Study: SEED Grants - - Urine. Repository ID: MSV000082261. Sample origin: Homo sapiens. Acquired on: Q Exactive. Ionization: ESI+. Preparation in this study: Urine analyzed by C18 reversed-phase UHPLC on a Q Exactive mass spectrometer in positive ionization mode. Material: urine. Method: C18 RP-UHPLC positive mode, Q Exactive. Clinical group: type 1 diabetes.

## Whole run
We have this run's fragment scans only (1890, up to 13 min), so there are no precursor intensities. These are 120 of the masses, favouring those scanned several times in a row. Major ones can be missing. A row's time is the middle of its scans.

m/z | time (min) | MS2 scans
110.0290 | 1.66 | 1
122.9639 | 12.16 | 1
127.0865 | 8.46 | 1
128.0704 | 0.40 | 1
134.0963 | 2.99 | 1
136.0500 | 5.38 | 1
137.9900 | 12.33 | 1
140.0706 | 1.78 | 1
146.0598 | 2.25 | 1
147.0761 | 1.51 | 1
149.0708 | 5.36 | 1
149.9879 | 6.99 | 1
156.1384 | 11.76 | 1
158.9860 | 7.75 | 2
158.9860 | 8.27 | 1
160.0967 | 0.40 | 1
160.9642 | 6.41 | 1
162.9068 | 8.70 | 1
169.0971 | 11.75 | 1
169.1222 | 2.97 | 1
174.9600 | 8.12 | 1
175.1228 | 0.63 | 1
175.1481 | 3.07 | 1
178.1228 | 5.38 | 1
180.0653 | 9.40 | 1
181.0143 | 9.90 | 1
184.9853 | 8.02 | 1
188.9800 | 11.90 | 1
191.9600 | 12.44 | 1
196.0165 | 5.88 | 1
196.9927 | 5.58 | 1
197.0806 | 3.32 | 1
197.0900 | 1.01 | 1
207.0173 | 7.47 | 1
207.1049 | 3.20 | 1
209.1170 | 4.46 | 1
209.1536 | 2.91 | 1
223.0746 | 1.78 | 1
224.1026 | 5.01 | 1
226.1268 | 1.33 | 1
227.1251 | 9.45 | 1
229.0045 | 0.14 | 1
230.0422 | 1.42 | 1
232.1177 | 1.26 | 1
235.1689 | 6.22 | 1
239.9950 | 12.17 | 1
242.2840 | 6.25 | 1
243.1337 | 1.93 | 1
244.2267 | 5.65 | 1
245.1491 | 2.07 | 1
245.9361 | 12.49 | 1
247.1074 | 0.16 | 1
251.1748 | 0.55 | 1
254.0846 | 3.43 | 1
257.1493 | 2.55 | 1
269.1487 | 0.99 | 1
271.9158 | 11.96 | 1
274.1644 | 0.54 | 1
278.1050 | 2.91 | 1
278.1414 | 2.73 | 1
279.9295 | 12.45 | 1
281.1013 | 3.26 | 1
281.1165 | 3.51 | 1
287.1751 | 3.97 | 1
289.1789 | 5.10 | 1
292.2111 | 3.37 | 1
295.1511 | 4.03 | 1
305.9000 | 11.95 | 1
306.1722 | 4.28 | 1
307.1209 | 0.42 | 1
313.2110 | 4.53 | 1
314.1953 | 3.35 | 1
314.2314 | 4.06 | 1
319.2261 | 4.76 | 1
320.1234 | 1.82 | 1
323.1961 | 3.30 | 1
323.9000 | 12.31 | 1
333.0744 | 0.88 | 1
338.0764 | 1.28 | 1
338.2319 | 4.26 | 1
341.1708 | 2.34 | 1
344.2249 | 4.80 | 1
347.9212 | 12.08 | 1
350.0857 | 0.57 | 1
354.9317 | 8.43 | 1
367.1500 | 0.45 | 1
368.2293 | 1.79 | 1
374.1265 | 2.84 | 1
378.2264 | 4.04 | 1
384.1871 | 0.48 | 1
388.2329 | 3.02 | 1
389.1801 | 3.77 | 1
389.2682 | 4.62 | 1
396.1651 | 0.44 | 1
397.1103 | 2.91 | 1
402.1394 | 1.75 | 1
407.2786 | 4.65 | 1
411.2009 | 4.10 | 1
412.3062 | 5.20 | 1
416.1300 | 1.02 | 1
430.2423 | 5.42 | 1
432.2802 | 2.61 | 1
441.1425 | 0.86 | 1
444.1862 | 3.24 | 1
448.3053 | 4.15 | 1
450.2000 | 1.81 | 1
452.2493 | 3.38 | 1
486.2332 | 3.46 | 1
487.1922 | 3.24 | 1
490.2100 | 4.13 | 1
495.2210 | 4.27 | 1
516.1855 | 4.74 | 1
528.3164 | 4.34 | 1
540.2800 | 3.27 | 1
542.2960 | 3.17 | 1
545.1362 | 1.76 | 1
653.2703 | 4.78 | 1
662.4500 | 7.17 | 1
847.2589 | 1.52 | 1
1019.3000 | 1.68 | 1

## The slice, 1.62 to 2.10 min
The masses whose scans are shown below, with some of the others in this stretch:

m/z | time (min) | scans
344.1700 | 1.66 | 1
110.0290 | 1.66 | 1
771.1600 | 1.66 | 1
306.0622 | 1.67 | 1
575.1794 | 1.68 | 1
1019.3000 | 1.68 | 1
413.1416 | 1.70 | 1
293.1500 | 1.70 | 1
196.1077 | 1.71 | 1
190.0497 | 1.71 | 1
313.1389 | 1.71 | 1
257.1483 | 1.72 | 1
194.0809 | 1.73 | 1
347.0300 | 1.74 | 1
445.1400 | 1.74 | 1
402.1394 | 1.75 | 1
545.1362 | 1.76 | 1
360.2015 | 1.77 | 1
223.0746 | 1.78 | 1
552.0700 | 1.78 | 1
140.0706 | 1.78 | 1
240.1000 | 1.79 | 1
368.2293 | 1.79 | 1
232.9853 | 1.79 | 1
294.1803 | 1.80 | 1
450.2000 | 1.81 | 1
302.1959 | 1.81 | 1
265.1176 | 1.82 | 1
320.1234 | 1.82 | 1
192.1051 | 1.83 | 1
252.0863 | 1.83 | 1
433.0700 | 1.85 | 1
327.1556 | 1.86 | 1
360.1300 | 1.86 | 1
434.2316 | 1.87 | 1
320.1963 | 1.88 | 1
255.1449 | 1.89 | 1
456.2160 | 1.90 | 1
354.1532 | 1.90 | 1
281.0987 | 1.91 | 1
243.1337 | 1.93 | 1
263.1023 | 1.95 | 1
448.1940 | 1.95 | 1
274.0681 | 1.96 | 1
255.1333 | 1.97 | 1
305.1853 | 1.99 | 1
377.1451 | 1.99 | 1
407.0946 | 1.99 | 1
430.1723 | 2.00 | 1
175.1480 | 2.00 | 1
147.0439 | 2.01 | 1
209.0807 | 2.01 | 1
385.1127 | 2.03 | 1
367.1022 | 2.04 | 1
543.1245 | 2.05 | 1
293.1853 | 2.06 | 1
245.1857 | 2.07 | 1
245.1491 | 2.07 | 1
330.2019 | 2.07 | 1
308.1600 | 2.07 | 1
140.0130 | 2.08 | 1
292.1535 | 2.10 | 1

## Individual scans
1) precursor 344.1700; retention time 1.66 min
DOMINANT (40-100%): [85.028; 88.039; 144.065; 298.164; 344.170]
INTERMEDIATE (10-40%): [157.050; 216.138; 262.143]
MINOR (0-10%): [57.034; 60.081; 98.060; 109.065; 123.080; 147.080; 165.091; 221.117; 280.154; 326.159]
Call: C16H26NO7+; most likely C16H25NO7 as [M+H]+. No structure assigned.
Fragment ions:
57.034 C3H5O+
60.081 C3H10N+
85.028 C4H5O2+
88.039 C3H6NO2+
98.060 C5H8NO+
109.065 C7H9O+
123.080 C8H11O+
144.065 C6H10NO3+
147.080 C10H11O+
157.050 C7H9O4+
165.091 C10H13O2+
216.138 C14H18NO+
221.117 C13H17O3+
262.143 C15H20NO3+
280.154 C15H22NO4+ (CH2O2 + H2O lost)
298.164 C15H24NO5+ (CH2O2 lost)
326.159 C16H24NO6+ (H2O lost)
344.170 precursor

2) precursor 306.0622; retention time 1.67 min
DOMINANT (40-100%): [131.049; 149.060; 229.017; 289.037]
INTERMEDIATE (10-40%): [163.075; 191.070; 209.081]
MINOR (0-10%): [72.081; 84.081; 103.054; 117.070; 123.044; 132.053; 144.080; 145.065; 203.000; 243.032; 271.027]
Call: Tentative composition C11H16NO7S+.
Possible structures for C11H12O7S [M+NH4]+ (probability):
O=C1CCC(Cc2ccc(O)c(OS(=O)(=O)O)c2)O1, p=0.16
O=C1CCC(Cc2ccc(OS(=O)(=O)O)c(O)c2)O1, p=0.04
other, p=0.80
Fragment ions:
117.070 C9H9+
123.044 C7H7O2+
131.049 C9H7O+
145.065 C10H9O+
149.060 C9H9O2+
163.075 C10H11O2+
203.000 C7H7O5S+
209.081 C11H13O4+ (H3NO3S lost)
229.017 C9H9O5S+ (C2H7NO2 lost)
243.032 C10H11O5S+ (CH5NO2 lost)
271.027 C11H11O6S+ (H2O + NH3 lost)
289.037 C11H13O7S+ (NH3 lost)

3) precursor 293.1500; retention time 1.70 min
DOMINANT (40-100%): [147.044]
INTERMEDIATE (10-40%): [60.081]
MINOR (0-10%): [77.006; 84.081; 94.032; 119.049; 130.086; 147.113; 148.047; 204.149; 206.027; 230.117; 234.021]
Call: C15H21N2O4+; most likely C15H20N2O4 as [M+H]+. No structure assigned.
Fragment ions:
60.081 C3H10N+
84.081 C5H10N+
130.086 C6H12NO2+
147.044 C9H7O2+
147.113 C6H15N2O2+

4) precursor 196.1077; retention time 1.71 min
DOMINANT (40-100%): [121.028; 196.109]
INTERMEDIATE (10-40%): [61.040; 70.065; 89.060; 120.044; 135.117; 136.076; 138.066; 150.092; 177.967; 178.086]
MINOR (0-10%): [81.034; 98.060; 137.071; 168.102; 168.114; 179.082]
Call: Tentative composition C9H14N3O2+.
Fragment ions:
70.065 C4H8N+
81.034 C5H5O+
98.060 C5H8NO+ (C4H6N2O lost)
120.044 C7H6NO+ (C2H8N2O lost)
121.028 C7H5O2+ (C2H9N3 lost)
136.076 C8H10NO+ (CH4N2O lost)
137.071 C7H9N2O+ (C2H5NO lost)
138.066 C6H8N3O+ (C3H6O lost)
168.114 C8H14N3O+ (CO lost)
179.082 C9H11N2O2+ (NH3 lost)
196.109 precursor

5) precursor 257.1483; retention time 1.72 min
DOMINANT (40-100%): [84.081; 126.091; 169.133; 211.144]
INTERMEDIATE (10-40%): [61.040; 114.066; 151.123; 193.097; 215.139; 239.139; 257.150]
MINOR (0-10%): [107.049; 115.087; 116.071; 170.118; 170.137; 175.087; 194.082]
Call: C12H21N2O4+; most likely C12H20N2O4 as [M+H]+. No structure assigned. Class: Carboxylic acids and derivatives.
Fragment ions:
84.081 C5H10N+
116.071 C5H10NO2+
126.091 C7H12NO+
151.123 C9H15N2+
169.133 C9H17N2O+ (C3H4O3 lost)
170.118 C9H16NO2+ (C3H5NO2 lost)
193.097 C10H13N2O2+
211.144 C11H19N2O2+ (CH2O2 lost)
215.139 C10H19N2O3+ (C2H2O lost)
239.139 C12H19N2O3+ (H2O lost)
257.150 precursor

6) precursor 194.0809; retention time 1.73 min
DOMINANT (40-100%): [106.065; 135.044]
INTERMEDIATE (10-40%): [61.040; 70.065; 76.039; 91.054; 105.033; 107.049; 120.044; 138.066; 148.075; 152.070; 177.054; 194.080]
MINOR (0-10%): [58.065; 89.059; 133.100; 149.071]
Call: C10H12NO3+; most likely C10H11NO3 as [M+H]+. No structure assigned.
Possible structures for C10H11NO3 [M+H]+ (probability):
N-acetyl-alpha-phenylglycine, CC(=O)NC(C(=O)O)c1ccccc1, p=0.28
Phenylacetylglycine, O=C(O)CNC(=O)Cc1ccccc1, p=0.03
other, p=0.69
Fragment ions:
58.065 C3H8N+
70.065 C4H8N+
76.039 C2H6NO2+
89.059 C4H9O2+
91.054 C7H7+
105.033 C7H5O+ (C3H7NO2 lost)
106.065 C7H8N+ (C3H4O3 lost)
107.049 C7H7O+ (C3H5NO2 lost)
120.044 C7H6NO+ (C3H6O2 lost)
135.044 C8H7O2+ (C2H5NO lost)
148.075 C9H10NO+ (CH2O2 lost)
152.070 C8H10NO2+ (C2H2O lost)
177.054 C10H9O3+ (NH3 lost)
194.080 precursor

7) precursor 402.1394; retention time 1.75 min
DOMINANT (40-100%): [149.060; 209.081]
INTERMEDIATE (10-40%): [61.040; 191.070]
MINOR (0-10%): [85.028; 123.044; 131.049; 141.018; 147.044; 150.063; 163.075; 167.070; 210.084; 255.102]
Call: C17H24NO10+; most likely C17H20O10 as [M+NH4]+. No structure assigned.
Possible structures for C17H20O10 [M+NH4]+ (probability):
O=C1CCC(Cc2ccc(O)c(OC3OC(C(=O)O)C(O)C(O)C3O)c2)O1, p=0.18
O=C1CCC(Cc2ccc(OC3OC(C(=O)O)C(O)C(O)C3O)c(O)c2)O1, p=0.10
other, p=0.72
Fragment ions:
85.028 C4H5O2+
123.044 C7H7O2+
131.049 C9H7O+
141.018 C6H5O4+
147.044 C9H7O2+
149.060 C9H9O2+
191.070 C11H11O3+
209.081 C11H13O4+

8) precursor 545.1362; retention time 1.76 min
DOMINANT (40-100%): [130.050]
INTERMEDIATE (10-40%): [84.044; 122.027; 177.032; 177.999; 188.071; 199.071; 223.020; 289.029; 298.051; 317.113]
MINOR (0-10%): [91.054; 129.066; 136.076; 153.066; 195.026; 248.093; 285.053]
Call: C21H29N4O9S2+; most likely C21H28N4O9S2 as [M+H]+. No structure assigned.
Possible structures for C21H28N4O9S2 [M+H]+ (probability):
NC(CSSCC(NC(=O)CCC(NC(=O)Cc1ccccc1)C(=O)O)C(=O)NCC(=O)O)C(=O)O (in silico), p=0.20
other, p=0.80
Fragment ions:
84.044 C4H6NO+
122.027 C3H8NO2S+
130.050 C5H8NO3+
153.066 C7H9N2O2+
188.071 C11H10NO2+
199.071 C8H11N2O4+

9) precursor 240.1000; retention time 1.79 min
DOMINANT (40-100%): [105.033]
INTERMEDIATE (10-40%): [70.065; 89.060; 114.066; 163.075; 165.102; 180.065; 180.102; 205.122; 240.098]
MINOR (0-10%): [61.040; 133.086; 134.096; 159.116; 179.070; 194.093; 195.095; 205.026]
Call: Fragments with one fitting formula: 159.116 C12H15+, 134.096 C9H12N+, 89.060 C4H9O2+, 70.065 C4H8N+. No confident formula. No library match.

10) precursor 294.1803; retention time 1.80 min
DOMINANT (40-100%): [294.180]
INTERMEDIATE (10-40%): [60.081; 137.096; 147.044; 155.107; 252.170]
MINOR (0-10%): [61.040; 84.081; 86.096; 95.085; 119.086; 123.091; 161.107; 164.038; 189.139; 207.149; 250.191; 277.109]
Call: Mass differences fit C2H2O to 252.170, CO2 to 250.191. Tentative formulas, best first: C15H24N3O3+ 0.72. Assuming C15H24N3O3+: assigned product ions: 252.170 C13H22N3O2+, 250.191 C14H24N3O+, 207.149 C12H19N2O+, 189.139 C12H17N2+, 161.107 C10H13N2+, 155.107 C9H15O2+, 147.044 C9H7O2+, 137.096 C9H13O+, 123.091 C7H11N2+, 119.086 C9H11+, 95.085 C7H11+, 86.096 C5H12N+, 84.081 C5H10N+, 60.081 C3H10N+. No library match.

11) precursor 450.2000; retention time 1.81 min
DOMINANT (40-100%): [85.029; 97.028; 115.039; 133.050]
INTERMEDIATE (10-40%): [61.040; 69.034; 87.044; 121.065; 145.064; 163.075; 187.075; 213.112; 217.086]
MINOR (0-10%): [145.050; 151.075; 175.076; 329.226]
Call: Fragments with one fitting formula: 121.065 C8H9O+, 115.039 C5H7O3+, 97.028 C5H5O2+, 87.044 C4H7O2+, 85.029 C4H5O2+, 69.034 C4H5O+. No confident formula. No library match.

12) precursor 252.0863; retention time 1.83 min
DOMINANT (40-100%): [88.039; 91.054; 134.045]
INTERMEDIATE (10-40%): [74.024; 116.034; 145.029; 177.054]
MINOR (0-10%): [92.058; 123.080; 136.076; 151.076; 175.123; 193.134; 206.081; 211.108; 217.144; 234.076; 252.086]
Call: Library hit: Phenylacetylaspartic acid; C12H13NO5; [M+H]+; O=C(O)CC(NC(=O)Cc1ccccc1)C(=O)O.
Fragment ions:
74.024 C2H4NO2+
88.039 C3H6NO2+
91.054 C7H7+ benzyl/tropylium
116.034 C4H6NO3+
134.045 C4H8NO4+ (*NC(CC(=O)O)C(=O)O)
136.076 C8H10NO+ (*NC(=O)Cc1ccccc1)
206.081 C11H12NO3+ (CH2O2 lost)
234.076 C12H12NO4+ (H2O lost)
252.086 precursor

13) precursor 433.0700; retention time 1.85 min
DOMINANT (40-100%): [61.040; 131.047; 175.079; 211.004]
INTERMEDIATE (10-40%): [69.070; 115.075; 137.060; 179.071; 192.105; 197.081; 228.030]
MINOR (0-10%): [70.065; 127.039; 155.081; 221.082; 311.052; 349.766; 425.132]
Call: Fragments with one fitting formula: 115.075 C6H11O2+, 69.070 C5H9+. No confident formula. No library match.

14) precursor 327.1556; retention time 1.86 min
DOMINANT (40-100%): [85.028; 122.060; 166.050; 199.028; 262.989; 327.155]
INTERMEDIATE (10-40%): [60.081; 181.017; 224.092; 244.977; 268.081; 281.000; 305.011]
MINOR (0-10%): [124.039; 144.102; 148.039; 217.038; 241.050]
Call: Reads as metal adduct ion.

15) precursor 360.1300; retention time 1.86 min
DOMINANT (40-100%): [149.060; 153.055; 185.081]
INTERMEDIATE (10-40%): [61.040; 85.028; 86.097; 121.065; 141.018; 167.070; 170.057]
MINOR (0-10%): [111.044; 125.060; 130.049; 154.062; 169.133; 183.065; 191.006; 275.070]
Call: C15H22NO9+; most likely C15H18O9 as [M+NH4]+. No structure assigned. Class: Organooxygen compounds.
Possible structures for C15H18O9 [M+NH4]+ (probability):
O=C(CCc1cccc(O)c1)OC1OC(C(=O)O)C(O)C(O)C1O, p=0.10
other, p=0.90
Fragment ions:
85.028 C4H5O2+
111.044 C6H7O2+
121.065 C8H9O+
125.060 C7H9O2+
141.018 C6H5O4+
149.060 C9H9O2+
153.055 C8H9O3+
167.070 C9H11O3+
170.057 C8H10O4+•
183.065 C9H11O4+
185.081 C9H13O4+

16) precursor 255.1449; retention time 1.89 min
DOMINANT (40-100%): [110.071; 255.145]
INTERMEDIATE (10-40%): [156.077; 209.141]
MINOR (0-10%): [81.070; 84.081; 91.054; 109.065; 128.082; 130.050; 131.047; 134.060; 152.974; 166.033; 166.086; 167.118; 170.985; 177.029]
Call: C11H19N4O3+; most likely C11H18N4O3 as [M+H]+. No structure assigned. Class: Carboxylic acids and derivatives.
Fragment ions:
81.070 C6H9+
91.054 C7H7+
109.065 C7H9O+
110.071 C5H8N3+
130.050 C5H8NO3+
134.060 C8H8NO+
156.077 C6H10N3O2+ (C5H9NO lost)
166.086 C9H12NO2+ (C2H7N3O lost)
209.141 C10H17N4O+ (CH2O2 lost)
255.145 precursor

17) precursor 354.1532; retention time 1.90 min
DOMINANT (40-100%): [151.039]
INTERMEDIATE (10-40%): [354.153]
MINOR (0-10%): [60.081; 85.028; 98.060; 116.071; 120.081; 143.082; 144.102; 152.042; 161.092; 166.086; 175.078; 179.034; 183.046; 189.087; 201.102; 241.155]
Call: Composition C17H24NO7+; not identified further.
Fragment ions:
60.081 C3H10N+
85.028 C4H5O2+
116.071 C5H10NO2+
120.081 C8H10N+
144.102 C7H14NO2+
151.039 C8H7O3+
166.086 C9H12NO2+
179.034 C9H7O4+
354.153 precursor

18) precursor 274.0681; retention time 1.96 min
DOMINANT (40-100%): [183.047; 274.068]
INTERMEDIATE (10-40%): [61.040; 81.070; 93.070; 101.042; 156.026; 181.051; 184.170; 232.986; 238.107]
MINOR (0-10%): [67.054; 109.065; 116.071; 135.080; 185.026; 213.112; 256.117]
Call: Composition C12H13NNaO5+; not identified further. Another ion of the same compound would help confirm this.

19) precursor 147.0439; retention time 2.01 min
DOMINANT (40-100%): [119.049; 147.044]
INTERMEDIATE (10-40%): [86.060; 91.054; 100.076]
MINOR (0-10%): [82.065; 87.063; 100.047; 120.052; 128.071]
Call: Composition C9H7O2+; not identified further. Possibly formed in the source.
Fragment ions:
91.054 C7H7+ (C2O2 lost)
119.049 C8H7O+ (CO lost)
147.044 precursor

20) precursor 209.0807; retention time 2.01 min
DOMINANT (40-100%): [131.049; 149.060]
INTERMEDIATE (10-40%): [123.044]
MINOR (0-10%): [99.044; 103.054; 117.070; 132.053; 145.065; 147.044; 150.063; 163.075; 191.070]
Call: Composition C11H13O4+; not identified further.
Fragment ions:
103.054 C8H7+
123.044 C7H7O2+ (C4H6O2 lost)
131.049 C9H7O+ (C2H6O3 lost)
147.044 C9H7O2+ (C2H6O2 lost)
149.060 C9H9O2+ (C2H4O2 lost)
191.070 C11H11O3+ (H2O lost)

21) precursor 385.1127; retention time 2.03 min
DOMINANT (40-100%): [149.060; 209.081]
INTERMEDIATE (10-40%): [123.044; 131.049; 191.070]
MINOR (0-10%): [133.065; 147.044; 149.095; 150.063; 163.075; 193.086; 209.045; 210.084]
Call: Composition C17H21O10+; not identified further.
Fragment ions:
123.044 C7H7O2+
131.049 C9H7O+
147.044 C9H7O2+
149.060 C9H9O2+
191.070 C11H11O3+
209.081 C11H13O4+

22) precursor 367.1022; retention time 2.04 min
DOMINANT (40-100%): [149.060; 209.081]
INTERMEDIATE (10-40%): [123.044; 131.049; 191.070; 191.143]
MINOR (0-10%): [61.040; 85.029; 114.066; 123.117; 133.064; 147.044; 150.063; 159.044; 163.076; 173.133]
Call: Tentative composition C17H19O9+.
Fragment ions:
123.044 C7H7O2+
131.049 C9H7O+
147.044 C9H7O2+
149.060 C9H9O2+
159.044 C10H7O2+
163.076 C10H11O2+
173.133 C13H17+
191.070 C11H11O3+
209.081 C11H13O4+

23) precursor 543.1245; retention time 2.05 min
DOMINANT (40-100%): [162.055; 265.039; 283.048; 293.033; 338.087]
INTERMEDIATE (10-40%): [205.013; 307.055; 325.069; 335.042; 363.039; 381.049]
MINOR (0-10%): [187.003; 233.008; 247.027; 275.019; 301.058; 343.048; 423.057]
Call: Tentative formulas, best first: C25H23N2O12+ 0.16. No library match.

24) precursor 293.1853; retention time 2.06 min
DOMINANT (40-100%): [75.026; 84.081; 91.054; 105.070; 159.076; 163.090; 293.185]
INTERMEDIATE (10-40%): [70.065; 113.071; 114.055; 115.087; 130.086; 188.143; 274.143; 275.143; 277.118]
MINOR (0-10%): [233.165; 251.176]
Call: Tentative composition C16H25N2O3+.
Fragment ions:
70.065 C4H8N+
84.081 C5H10N+
91.054 C7H7+
105.070 C8H9+
113.071 C5H9N2O+
114.055 C5H8NO2+
115.087 C5H11N2O+
130.086 C6H12NO2+
159.076 C6H11N2O3+
188.143 C13H18N+
233.165 C14H21N2O+ (C2H4O2 lost)
251.176 C14H23N2O2+ (C2H2O lost)
293.185 precursor

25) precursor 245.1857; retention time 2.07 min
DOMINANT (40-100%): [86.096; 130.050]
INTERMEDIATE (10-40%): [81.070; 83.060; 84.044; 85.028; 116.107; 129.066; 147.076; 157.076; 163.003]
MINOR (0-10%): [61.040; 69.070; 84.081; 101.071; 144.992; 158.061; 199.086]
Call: C12H25N2O3+; most likely C12H24N2O3 as [M+H]+. No structure assigned.
Fragment ions:
69.070 C5H9+
81.070 C6H9+
83.060 C4H7N2+
84.044 C4H6NO+
84.081 C5H10N+
85.028 C4H5O2+
86.096 C5H12N+
101.071 C4H9N2O+
116.107 C6H14NO+
129.066 C5H9N2O2+
130.050 C5H8NO3+
147.076 C5H11N2O3+ (C7H14 lost)

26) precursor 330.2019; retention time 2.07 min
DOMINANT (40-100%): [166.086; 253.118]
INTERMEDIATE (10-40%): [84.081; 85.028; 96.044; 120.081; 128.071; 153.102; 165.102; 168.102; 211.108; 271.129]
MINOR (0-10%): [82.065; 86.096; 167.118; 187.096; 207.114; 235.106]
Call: C15H28N3O5+; most likely C15H27N3O5 as [M+H]+. No structure assigned.
Fragment ions:
82.065 C5H8N+
84.081 C5H10N+
85.028 C4H5O2+
86.096 C5H12N+
96.044 C5H6NO+
120.081 C8H10N+
128.071 C6H10NO2+
153.102 C8H13N2O+
165.102 C9H13N2O+
166.086 C9H12NO2+
167.118 C9H15N2O+
168.102 C9H14NO2+
187.096 C9H15O4+
211.108 C10H15N2O3+
253.118 C12H17N2O4+
271.129 C12H19N2O5+ (C3H9N lost)

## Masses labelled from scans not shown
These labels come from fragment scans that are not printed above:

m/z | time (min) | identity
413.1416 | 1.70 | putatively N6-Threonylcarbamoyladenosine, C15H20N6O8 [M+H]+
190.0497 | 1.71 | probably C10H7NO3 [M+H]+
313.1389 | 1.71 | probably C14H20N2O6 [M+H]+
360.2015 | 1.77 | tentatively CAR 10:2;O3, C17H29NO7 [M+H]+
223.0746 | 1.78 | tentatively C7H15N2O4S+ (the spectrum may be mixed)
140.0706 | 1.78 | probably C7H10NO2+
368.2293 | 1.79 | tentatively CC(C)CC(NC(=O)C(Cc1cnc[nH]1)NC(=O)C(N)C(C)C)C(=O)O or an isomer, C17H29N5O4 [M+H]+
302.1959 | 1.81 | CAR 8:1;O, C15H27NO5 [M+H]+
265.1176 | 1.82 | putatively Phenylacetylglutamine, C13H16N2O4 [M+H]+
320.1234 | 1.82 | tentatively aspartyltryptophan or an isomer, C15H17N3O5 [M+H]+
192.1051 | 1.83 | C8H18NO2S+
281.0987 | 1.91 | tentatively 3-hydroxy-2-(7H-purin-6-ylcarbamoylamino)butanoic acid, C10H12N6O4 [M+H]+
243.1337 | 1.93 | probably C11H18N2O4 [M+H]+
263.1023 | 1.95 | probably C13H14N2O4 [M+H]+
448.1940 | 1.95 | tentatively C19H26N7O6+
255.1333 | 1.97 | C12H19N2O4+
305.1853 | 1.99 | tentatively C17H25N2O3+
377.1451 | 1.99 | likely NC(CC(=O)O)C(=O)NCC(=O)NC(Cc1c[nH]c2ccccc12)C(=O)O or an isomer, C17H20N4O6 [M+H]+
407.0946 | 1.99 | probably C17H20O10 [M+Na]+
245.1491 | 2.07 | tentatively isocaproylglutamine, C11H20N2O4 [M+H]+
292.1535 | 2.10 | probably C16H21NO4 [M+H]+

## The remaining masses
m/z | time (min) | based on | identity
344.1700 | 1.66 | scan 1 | probably C16H25NO7 [M+H]+
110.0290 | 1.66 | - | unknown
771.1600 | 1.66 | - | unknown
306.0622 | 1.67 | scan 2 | tentatively C11H16NO7S+
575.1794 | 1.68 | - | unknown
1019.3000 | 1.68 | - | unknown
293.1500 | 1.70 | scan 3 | probably C15H20N2O4 [M+H]+
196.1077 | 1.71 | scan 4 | tentatively C9H14N3O2+
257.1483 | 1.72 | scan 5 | probably C12H20N2O4 [M+H]+
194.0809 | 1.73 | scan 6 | probably C10H11NO3 [M+H]+
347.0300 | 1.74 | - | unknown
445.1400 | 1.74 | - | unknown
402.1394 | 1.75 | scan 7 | probably C17H20O10 [M+NH4]+
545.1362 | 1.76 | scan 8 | probably C21H28N4O9S2 [M+H]+
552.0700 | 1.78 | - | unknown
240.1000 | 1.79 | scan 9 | unknown
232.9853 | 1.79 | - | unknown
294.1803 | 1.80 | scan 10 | unknown
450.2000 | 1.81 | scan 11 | unknown
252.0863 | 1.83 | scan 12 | putatively Phenylacetylaspartic acid, C12H13NO5 [M+H]+
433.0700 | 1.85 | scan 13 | unknown
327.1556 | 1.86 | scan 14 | probably a metal adduct ion
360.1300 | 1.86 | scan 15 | probably C15H18O9 [M+NH4]+
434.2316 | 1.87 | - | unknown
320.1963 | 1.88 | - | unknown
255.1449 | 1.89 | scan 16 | probably C11H18N4O3 [M+H]+
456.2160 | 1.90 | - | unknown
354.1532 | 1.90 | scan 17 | C17H24NO7+
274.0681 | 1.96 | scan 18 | probably C12H13NNaO5+
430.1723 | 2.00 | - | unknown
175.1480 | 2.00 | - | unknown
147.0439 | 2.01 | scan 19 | C9H7O2+
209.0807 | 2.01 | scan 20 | C11H13O4+
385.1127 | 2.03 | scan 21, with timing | probably [M+H]+ of the molecule that gives 407.0946 (C17H20O10)
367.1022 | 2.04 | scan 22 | tentatively C17H19O9+
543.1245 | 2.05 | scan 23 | unknown
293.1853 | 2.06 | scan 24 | tentatively C16H25N2O3+
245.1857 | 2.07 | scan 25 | probably C12H24N2O3 [M+H]+
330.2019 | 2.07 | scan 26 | probably C15H27N3O5 [M+H]+
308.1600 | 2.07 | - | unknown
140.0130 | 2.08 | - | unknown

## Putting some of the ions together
- At 1.99 min, 2 masses probably come from one molecule, C17H20O10: 407.0946 [M+Na]+ and 385.1127 [M+H]+.